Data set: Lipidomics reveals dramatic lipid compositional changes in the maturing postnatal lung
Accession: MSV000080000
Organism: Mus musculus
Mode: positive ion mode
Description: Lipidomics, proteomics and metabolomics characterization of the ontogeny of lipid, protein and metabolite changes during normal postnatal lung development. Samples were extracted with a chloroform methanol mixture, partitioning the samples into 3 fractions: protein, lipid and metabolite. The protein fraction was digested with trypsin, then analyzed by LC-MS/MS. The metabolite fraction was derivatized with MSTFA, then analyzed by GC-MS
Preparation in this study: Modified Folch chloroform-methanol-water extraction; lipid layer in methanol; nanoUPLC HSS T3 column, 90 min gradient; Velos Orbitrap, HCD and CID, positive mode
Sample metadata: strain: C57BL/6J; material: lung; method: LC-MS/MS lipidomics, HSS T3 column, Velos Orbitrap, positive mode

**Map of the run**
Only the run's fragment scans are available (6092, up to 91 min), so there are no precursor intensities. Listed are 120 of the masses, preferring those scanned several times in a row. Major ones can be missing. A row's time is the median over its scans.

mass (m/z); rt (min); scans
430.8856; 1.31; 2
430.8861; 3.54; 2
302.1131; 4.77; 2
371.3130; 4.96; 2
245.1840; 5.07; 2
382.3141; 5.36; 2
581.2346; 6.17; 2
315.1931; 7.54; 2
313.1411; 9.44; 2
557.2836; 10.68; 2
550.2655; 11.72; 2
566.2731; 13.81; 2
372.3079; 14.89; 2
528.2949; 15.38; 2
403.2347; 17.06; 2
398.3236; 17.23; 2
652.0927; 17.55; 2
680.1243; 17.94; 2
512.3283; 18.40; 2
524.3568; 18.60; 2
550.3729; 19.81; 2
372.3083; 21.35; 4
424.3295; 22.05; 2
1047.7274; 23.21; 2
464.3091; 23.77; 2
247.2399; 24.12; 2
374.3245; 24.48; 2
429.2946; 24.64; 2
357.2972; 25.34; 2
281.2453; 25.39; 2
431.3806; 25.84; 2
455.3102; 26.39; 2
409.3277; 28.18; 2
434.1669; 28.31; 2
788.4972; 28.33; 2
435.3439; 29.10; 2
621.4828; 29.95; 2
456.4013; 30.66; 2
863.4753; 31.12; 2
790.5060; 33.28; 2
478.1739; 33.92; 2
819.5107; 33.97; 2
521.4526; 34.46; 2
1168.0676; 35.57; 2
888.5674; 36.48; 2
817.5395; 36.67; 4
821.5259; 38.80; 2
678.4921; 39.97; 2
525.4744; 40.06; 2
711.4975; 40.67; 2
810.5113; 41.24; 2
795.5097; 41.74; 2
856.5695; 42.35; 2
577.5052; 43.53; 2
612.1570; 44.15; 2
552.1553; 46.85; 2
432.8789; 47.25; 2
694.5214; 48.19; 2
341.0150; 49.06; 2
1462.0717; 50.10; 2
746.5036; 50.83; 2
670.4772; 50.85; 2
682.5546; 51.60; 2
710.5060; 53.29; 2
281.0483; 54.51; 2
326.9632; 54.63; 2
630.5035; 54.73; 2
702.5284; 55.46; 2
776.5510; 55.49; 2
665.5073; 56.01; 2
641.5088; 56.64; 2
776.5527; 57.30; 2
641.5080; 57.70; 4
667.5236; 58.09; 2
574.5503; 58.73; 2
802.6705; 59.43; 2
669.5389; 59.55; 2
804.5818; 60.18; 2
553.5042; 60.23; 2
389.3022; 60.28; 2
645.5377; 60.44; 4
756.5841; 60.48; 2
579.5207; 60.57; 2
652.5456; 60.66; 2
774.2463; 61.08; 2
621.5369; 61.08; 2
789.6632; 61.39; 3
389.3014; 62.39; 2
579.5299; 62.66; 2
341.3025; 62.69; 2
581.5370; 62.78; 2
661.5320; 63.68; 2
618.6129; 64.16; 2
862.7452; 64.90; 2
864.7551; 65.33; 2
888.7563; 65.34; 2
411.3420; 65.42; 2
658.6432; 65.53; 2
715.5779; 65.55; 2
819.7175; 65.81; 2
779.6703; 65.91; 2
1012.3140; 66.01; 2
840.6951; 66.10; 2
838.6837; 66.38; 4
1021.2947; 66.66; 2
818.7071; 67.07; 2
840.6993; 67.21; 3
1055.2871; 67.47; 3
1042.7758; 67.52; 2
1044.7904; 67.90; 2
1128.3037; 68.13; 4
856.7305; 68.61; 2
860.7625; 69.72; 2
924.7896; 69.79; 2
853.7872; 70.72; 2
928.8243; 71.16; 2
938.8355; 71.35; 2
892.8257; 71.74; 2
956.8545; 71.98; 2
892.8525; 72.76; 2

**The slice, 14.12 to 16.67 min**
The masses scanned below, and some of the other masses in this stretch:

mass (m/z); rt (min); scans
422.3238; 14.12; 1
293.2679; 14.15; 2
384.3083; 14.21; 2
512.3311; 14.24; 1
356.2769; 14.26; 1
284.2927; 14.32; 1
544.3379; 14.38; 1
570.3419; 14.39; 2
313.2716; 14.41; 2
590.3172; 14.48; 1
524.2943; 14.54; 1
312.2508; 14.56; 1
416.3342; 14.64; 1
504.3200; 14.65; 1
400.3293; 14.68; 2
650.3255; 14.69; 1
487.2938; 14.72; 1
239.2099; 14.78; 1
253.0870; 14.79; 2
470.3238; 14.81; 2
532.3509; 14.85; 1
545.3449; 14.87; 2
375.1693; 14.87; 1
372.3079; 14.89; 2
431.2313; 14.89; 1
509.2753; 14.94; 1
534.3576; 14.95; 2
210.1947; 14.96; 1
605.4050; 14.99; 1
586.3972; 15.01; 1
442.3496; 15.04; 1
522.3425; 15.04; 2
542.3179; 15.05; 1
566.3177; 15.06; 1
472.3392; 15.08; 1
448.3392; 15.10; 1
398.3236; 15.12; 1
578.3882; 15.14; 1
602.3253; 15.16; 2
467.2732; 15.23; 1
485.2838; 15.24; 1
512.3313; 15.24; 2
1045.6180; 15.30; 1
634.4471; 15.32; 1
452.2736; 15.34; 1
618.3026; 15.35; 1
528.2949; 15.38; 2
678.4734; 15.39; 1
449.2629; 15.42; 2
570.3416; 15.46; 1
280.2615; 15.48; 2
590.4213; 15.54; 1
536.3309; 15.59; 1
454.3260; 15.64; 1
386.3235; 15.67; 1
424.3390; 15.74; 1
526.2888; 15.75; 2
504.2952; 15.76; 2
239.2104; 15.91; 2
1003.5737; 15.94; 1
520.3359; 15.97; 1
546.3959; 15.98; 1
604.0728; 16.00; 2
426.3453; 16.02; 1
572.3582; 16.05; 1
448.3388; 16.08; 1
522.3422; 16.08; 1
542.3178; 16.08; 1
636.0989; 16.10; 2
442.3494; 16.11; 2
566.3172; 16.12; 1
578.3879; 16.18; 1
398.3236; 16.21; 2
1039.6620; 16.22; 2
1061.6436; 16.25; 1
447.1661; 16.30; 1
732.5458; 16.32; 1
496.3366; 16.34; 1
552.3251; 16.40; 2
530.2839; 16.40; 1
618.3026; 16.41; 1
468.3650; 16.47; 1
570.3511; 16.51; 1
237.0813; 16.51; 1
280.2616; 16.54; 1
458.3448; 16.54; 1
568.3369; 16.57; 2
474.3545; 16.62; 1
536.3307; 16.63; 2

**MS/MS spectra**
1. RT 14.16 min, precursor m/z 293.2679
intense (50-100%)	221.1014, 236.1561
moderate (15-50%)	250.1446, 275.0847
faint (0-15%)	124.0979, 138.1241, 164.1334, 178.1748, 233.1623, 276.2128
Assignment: The ion is C17H33N4+. This scan alone may not settle the call. Some main peaks are unassigned, so the spectrum may be mixed.

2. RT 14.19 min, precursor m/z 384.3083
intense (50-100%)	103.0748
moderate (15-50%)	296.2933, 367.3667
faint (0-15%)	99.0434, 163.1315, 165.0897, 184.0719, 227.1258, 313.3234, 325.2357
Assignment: Tentative formulas, best first: C22H42NO4+ 0.66. The first would be C22H41NO4 as [M+H]+. If C22H42NO4+: peaks explained: 325.2357 C19H33O4+, 296.2933 C19H38NO+, 227.1258 C12H19O4+, 165.0897 C10H13O2+, 163.1315 C8H19O3+, 103.0748 C5H11O2+, 99.0434 C5H7O2+.

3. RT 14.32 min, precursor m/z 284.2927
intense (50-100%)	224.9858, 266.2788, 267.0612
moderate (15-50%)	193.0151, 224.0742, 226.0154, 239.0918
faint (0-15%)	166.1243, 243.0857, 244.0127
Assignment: Best ion formula, uncertain: C18H38NO+. Some main peaks are unassigned, so the spectrum may be mixed.

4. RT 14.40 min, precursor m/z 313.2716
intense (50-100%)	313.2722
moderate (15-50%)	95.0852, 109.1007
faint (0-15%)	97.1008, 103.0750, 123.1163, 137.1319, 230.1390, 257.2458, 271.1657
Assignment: Likely the lipid MG 16:0 (C19H38O4, [M+H-H2O]+).
Fragment ions: 95.0852 = C7H11+; 97.1008 = C7H13+; 103.0750 = C5H11O2+; 109.1007 = C8H13+; 123.1163 = C9H15+; 137.1319 = C10H17+; 257.2458 = C16H33O2+ loss of C3H4O; 313.2722 = precursor

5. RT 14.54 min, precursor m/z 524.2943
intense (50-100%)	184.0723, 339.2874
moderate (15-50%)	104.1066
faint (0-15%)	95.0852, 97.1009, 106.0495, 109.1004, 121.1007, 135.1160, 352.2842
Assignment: [M+H]+ of LPS 18:1, C24H46NO9P.
Fragment ions: 95.0852 = C7H11+; 97.1009 = C7H13+; 104.1066 = C5H14NO+; 109.1004 = C8H13+; 121.1007 = C9H13+; 135.1160 = C10H15+; 184.0723 = C5H15NO4P+; 339.2874 = C21H39O3+

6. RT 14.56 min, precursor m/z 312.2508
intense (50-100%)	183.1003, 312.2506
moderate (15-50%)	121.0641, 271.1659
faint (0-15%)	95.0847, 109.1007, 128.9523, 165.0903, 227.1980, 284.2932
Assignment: Best ion formula, uncertain: C18H34NO3+.
Fragment ions: 95.0847 = C7H11+; 109.1007 = C8H13+; 121.0641 = C8H9O+; 165.0903 = C10H13O2+; 183.1003 = C10H15O3+; 312.2506 = precursor

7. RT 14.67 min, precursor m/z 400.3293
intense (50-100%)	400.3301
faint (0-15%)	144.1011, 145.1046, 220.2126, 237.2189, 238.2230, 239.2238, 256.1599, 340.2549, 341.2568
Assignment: Precursor loses C3H9N to 341.2568. By mass alone: 144.1011 C7H14NO2+.

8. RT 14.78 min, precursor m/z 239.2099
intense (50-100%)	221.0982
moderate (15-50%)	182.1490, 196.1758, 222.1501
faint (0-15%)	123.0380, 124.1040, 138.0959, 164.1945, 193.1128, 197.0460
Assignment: The ion is C14H27N2O+. This scan alone may not settle the call. Some main peaks are unassigned, so the spectrum may be mixed.

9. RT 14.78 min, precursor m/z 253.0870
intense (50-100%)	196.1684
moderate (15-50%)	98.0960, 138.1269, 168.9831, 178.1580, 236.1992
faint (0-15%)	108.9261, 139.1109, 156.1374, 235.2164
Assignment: By mass alone: 139.1109 C9H15O+.

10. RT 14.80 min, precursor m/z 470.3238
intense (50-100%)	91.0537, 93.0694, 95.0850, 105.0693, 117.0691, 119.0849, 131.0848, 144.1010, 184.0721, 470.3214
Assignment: Tentative formulas, best first: C29H44NO4+ 0.37. By mass alone: 144.1010 C7H14NO2+, 131.0848 C10H11+, 119.0849 C9H11+, 117.0691 C9H9+, 105.0693 C8H9+, 95.0850 C7H11+, 93.0694 C7H9+, 91.0537 C7H7+. Often a marker: 91.0537 (benzyl or tropylium); isomers are possible.

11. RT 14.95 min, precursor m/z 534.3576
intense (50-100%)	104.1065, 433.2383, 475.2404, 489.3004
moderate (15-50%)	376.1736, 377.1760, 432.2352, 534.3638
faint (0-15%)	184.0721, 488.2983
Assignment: Precursor loses C2H7N to 489.3004. By mass alone: 104.1065 C5H14NO+. Often a marker: 104.1065 (choline); isomers are possible.

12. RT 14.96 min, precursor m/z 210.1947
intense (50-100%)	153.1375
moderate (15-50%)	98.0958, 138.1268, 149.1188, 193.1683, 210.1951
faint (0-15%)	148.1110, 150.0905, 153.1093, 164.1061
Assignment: Ion C12H24N3+, likely [M+H]+ of C12H23N3; structure open.
Fragment ions: 98.0958 = C6H12N+; 138.1268 = C9H16N+ loss of C3H8N2; 149.1188 = C10H15N+•; 153.1375 = C9H17N2+ loss of C3H7N; 193.1683 = C12H21N2+ loss of NH3; 210.1951 = precursor

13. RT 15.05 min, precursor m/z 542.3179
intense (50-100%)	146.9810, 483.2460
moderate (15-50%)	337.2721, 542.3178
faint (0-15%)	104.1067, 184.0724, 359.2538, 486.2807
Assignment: Ion C26H50NNaO7P+, likely [M+Na]+ of C26H50NO7P; structure open. Class: Glycerophospholipids.
Fragment ions: 104.1067 = C5H14NO+; 146.9810 = C2H5NaO4P+; 337.2721 = C21H37O3+; 359.2538 = C21H36NaO3+; 483.2460 = C23H41NaO7P+ loss of C3H9N; 542.3178 = precursor

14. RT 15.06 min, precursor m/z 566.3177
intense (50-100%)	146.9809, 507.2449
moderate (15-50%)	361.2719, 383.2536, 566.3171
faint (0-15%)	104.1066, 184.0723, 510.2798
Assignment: Ion C28H50NNaO7P+, likely [M+Na]+ of C28H50NO7P; structure open. Class: Glycerophospholipids.
Fragment ions: 104.1066 = C5H14NO+; 146.9809 = C2H5NaO4P+; 361.2719 = C23H37O3+; 507.2449 = C25H41NaO7P+ loss of C3H9N; 566.3171 = precursor

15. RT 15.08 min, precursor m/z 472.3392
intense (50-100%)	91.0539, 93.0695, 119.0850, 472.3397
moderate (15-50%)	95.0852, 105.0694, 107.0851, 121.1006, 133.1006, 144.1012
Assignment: The ion is C29H46NO4+.
Fragment ions: 91.0539 = C7H7+; 93.0695 = C7H9+; 95.0852 = C7H11+; 105.0694 = C8H9+; 107.0851 = C8H11+; 119.0850 = C9H11+; 121.1006 = C9H13+; 133.1006 = C10H13+; 144.1012 = C7H14NO2+; 472.3397 = precursor

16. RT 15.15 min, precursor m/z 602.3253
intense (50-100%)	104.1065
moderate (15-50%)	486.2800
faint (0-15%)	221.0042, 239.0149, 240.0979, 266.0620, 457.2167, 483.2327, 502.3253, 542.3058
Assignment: Tentative formulas, best first: C26H53NO12P+ 0.63; C31H49NNaO9+ 0.36. The first would be C26H52NO12P as [M+H]+. If C26H53NO12P+: peaks explained: 542.3058 C24H49NO10P+, 486.2800 C21H45NO9P+, 457.2167 C19H38O10P+, 266.0620 C5H17NO9P+, 240.0979 C8H19NO5P+, 239.0149 C3H12O10P+, 221.0042 C3H10O9P+, 104.1065 C5H14NO+.

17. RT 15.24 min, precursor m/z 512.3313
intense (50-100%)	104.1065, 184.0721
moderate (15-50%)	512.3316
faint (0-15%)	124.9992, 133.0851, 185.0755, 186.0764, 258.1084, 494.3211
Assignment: A weak lead: LPC 16:0;O, C24H50NO8P, [M+H]+.
Fragment ions: 104.1065 = C5H14NO+; 184.0721 = C5H15NO4P+; 494.3211 = C24H49NO7P+ loss of H2O; 512.3316 = precursor

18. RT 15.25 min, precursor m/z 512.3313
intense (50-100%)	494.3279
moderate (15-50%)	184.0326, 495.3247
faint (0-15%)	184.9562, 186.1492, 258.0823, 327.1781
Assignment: The ion is C24H51NO8P+. This scan alone may not settle the call.

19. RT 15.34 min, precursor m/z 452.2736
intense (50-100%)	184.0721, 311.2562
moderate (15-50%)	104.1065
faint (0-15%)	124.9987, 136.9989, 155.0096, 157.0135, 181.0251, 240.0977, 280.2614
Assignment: The ion is C21H43NO7P+. Class: Glycerophospholipids.
Fragment ions: 104.1065 = C5H14NO+; 155.0096 = C3H8O5P+; 181.0251 = C5H10O5P+; 184.0721 = C5H15NO4P+; 240.0977 = C8H19NO5P+; 280.2614 = C18H34NO+; 311.2562 = C19H35O3+

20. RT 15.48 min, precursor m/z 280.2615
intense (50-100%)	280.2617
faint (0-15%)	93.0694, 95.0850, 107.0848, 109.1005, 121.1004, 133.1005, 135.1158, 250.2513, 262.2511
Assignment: A weak lead: SPB 18:2;O2, C18H35NO2, [M+H-H2O]+.
Fragment ions: 93.0694 = C7H9+; 95.0850 = C7H11+; 107.0848 = C8H11+; 109.1005 = C8H13+; 121.1004 = C9H13+; 133.1005 = C10H13+; 135.1158 = C10H15+; 250.2513 = C17H32N+ loss of CH2O; 262.2511 = C18H32N+ loss of H2O; 280.2617 = precursor

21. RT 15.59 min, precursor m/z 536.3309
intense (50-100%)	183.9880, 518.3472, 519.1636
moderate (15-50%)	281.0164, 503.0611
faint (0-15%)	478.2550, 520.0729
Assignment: The ion is C26H51NO8P+. This scan alone may not settle the call. Some main peaks are unassigned, so the spectrum may be mixed.

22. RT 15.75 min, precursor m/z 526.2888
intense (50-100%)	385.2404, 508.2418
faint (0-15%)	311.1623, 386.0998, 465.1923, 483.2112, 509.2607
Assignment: The ion is C27H45NO7P+. This scan alone may not settle the call.

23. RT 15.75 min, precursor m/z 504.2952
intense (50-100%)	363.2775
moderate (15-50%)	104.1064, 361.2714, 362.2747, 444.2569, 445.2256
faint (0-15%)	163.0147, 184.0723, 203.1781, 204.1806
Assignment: Precursor loses C2H8NO4P to 363.2775. By mass alone: 104.1064 C5H14NO+. Often a marker: 104.1064 (choline); isomers are possible.

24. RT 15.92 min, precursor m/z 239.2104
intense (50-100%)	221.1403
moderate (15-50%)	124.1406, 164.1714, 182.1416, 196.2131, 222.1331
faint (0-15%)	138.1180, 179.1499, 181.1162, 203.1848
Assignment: The ion is C14H27N2O+. This scan alone may not settle the call. Some main peaks are unassigned, so the spectrum may be mixed.

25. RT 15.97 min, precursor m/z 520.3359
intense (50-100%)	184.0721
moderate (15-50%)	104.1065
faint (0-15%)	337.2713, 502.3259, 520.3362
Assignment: lysophosphatidylcholine; LPC 18:2; C26H50NO7P; [M+H]+.
Fragment ions: 104.1065 = C5H14NO+; 184.0721 = C5H15NO4P+; 502.3259 = C26H49NO6P+ loss of H2O; 520.3362 = precursor

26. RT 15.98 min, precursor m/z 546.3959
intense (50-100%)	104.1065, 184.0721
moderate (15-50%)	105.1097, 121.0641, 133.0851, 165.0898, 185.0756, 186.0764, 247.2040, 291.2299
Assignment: By mass alone: 133.0851 C6H13O3+, 121.0641 C8H9O+, 104.1065 C5H14NO+. Often a marker: 133.0851 (polyethylene glycol unit), 104.1065 (choline); isomers are possible.

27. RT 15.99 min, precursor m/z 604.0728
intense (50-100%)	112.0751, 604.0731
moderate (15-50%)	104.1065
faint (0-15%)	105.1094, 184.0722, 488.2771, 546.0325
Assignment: Tentative formulas, best first: C22H22NO19+ 0.73. By mass alone: 112.0751 C6H10NO+, 104.1065 C5H14NO+. Often a marker: 104.1065 (choline); isomers are possible.

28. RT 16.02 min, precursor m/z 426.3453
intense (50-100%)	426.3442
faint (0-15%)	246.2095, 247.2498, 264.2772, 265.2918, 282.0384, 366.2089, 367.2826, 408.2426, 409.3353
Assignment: Not annotated.

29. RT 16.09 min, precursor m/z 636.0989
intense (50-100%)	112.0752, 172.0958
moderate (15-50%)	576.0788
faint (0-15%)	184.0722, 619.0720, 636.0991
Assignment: Tentative formulas, best first: C23H26NO20+ 0.84. If C23H26NO20+: assigned ions: 576.0788 C21H22NO18+, 172.0958 C8H14NO3+, 112.0752 C6H10NO+. Precursor loses C2H4O2 to 576.0788.

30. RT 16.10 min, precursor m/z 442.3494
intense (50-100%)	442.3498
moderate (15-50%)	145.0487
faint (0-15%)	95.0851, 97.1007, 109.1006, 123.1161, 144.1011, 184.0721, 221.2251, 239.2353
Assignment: By mass alone: 144.1011 C7H14NO2+, 123.1161 C9H15+, 109.1006 C8H13+, 97.1007 C7H13+, 95.0851 C7H11+.

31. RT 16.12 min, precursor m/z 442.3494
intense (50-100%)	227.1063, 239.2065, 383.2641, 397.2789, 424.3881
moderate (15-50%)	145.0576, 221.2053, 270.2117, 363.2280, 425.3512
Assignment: Best ion formula, uncertain: C25H48NO5+.

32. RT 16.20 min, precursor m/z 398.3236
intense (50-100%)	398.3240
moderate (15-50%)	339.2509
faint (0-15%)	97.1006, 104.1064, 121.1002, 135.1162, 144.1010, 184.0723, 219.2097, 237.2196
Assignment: Precursor loses C3H9N to 339.2509. By mass alone: 144.1010 C7H14NO2+, 135.1162 C10H15+, 121.1002 C9H13+, 104.1064 C5H14NO+, 97.1006 C7H13+. Often a marker: 104.1064 (choline); isomers are possible.

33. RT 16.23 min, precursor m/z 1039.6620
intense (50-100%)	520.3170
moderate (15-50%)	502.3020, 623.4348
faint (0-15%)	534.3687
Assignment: Best ion formula, uncertain: C52H101N2O14P2+. This scan alone may not settle the call. Some main peaks are unassigned, so the spectrum may be mixed.

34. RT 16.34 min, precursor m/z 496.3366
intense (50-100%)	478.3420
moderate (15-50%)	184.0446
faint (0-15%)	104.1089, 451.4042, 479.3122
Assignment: Best ion formula, uncertain: C24H51NO7P+. This scan alone may not settle the call. Some main peaks are unassigned, so the spectrum may be mixed.

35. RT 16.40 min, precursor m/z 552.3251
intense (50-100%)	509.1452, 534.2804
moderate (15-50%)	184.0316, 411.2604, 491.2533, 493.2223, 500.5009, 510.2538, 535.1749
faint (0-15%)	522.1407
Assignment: The ion is C26H51NO9P+. This scan alone may not settle the call. Some main peaks are unassigned, so the spectrum may be mixed.

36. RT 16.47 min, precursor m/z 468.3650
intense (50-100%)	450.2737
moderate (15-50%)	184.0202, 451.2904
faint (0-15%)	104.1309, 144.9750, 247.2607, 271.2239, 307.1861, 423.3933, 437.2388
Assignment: Best ion formula, uncertain: C27H50NO5+. This scan alone may not settle the call. Some main peaks are unassigned, so the spectrum may be mixed.

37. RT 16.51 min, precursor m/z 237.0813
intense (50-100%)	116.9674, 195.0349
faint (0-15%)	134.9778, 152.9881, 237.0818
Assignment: Reads as inorganic or metal-containing ion.

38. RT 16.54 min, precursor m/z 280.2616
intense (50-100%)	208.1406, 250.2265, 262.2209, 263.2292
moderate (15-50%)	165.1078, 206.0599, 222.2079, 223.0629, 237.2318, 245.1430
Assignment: Best ion formula, uncertain: C18H34NO+. Some main peaks are unassigned, so the spectrum may be mixed.

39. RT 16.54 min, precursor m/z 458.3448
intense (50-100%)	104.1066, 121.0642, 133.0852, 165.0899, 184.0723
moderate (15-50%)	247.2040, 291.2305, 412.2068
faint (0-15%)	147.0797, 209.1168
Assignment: By mass alone: 133.0852 C6H13O3+, 121.0642 C8H9O+, 104.1066 C5H14NO+. Often a marker: 133.0852 (polyethylene glycol unit), 104.1066 (choline); isomers are possible.

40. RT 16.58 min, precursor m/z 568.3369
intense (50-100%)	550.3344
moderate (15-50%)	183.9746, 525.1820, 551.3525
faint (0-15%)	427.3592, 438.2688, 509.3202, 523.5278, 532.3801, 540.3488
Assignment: The ion is C30H51NO7P+. This scan alone may not settle the call.

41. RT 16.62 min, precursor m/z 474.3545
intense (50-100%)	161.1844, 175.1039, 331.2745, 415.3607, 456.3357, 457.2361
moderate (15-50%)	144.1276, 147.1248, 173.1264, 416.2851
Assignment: Best ion formula, uncertain: C29H48NO4+.

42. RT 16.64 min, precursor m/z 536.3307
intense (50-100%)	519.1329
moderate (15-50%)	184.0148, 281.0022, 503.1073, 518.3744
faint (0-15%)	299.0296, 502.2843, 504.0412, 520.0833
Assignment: The ion is C26H51NO8P+. This scan alone may not settle the call. Some main peaks are unassigned, so the spectrum may be mixed.

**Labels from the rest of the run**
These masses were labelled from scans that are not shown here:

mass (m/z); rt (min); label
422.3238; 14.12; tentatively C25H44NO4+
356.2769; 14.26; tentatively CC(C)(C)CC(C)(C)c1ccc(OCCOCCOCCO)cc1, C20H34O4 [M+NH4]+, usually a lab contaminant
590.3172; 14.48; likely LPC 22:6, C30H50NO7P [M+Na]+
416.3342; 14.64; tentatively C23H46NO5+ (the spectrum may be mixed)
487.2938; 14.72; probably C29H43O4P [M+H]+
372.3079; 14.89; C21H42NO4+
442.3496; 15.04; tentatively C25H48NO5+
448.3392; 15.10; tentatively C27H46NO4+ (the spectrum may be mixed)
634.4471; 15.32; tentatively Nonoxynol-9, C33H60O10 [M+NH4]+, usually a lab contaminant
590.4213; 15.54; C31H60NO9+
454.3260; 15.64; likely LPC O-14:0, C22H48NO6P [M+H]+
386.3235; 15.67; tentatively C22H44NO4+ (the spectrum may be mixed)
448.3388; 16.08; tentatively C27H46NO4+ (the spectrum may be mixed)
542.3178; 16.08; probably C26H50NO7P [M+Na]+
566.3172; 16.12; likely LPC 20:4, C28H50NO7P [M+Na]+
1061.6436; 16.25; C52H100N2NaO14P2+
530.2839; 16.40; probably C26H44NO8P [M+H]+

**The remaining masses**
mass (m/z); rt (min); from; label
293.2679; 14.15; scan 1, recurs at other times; probably C17H33N4+ (the spectrum may be mixed) (perhaps background, or a peak's tail)
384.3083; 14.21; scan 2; unlabelled
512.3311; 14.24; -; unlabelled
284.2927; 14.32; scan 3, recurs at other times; tentatively C18H38NO+ (the spectrum may be mixed) (perhaps background, or a peak's tail)
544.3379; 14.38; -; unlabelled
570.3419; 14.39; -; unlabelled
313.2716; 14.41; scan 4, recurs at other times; likely MG 16:0, C19H38O4 [M+H-H2O]+ (perhaps background, or a peak's tail)
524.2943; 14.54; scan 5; LPS 18:1, C24H46NO9P [M+H]+
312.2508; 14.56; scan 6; tentatively C18H34NO3+
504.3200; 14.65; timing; probably [M+NH4]+ of the molecule that gives 487.2938 (C29H43O4P)
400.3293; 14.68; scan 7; unlabelled
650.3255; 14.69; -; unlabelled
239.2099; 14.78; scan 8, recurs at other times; probably C14H27N2O+ (the spectrum may be mixed) (perhaps background, or a peak's tail)
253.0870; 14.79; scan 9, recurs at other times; unlabelled (perhaps background, or a peak's tail)
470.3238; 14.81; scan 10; unlabelled
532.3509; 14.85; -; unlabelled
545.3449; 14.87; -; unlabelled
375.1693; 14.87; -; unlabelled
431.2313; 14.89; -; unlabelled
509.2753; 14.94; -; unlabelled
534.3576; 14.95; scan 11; unlabelled
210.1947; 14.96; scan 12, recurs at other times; probably C12H23N3 [M+H]+ (perhaps background, or a peak's tail)
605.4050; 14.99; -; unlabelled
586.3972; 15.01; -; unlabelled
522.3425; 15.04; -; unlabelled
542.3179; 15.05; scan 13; probably C26H50NO7P [M+Na]+
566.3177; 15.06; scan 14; probably C28H50NO7P [M+Na]+
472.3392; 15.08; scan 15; C29H46NO4+
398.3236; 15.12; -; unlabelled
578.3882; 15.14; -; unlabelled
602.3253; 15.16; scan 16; unlabelled
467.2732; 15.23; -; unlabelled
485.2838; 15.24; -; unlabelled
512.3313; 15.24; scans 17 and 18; tentatively LPC 16:0;O, C24H50NO8P [M+H]+
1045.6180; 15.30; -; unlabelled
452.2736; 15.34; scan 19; C21H43NO7P+
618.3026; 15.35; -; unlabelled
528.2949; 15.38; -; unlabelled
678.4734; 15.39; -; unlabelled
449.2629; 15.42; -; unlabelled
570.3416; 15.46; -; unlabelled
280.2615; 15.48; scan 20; tentatively SPB 18:2;O2, C18H35NO2 [M+H-H2O]+
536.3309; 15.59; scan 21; probably C26H51NO8P+ (the spectrum may be mixed)
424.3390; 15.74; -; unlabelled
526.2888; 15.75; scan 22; probably C27H45NO7P+
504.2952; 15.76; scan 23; unlabelled
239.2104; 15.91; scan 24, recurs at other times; probably C14H27N2O+ (the spectrum may be mixed) (perhaps background, or a peak's tail)
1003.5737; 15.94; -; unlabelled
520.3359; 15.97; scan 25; LPC 18:2, C26H50NO7P [M+H]+
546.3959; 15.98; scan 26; unlabelled
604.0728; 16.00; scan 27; unlabelled
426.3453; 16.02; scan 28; unlabelled
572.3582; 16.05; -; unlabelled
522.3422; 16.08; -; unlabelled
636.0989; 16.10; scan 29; unlabelled
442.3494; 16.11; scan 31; tentatively C25H48NO5+
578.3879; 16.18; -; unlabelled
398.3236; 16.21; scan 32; unlabelled
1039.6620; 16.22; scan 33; tentatively C52H101N2O14P2+ (the spectrum may be mixed)
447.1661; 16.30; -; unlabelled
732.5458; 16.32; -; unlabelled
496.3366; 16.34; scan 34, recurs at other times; tentatively C24H51NO7P+ (the spectrum may be mixed) (perhaps background, or a peak's tail)
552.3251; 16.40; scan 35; probably C26H51NO9P+ (the spectrum may be mixed)
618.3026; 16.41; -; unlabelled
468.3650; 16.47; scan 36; tentatively C27H50NO5+ (the spectrum may be mixed)
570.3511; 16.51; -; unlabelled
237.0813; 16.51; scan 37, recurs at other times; probably an inorganic or metal-containing ion (perhaps background, or a peak's tail)
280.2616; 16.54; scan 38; tentatively C18H34NO+ (the spectrum may be mixed)
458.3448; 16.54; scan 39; unlabelled
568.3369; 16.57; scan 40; probably C30H51NO7P+
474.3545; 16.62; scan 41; tentatively C29H48NO4+
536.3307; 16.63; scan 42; probably C26H51NO8P+ (the spectrum may be mixed)

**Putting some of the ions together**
- At 14.72 min, 2 masses probably come from one molecule, C29H43O4P: 487.2938 [M+H]+ and 504.3200 [M+NH4]+.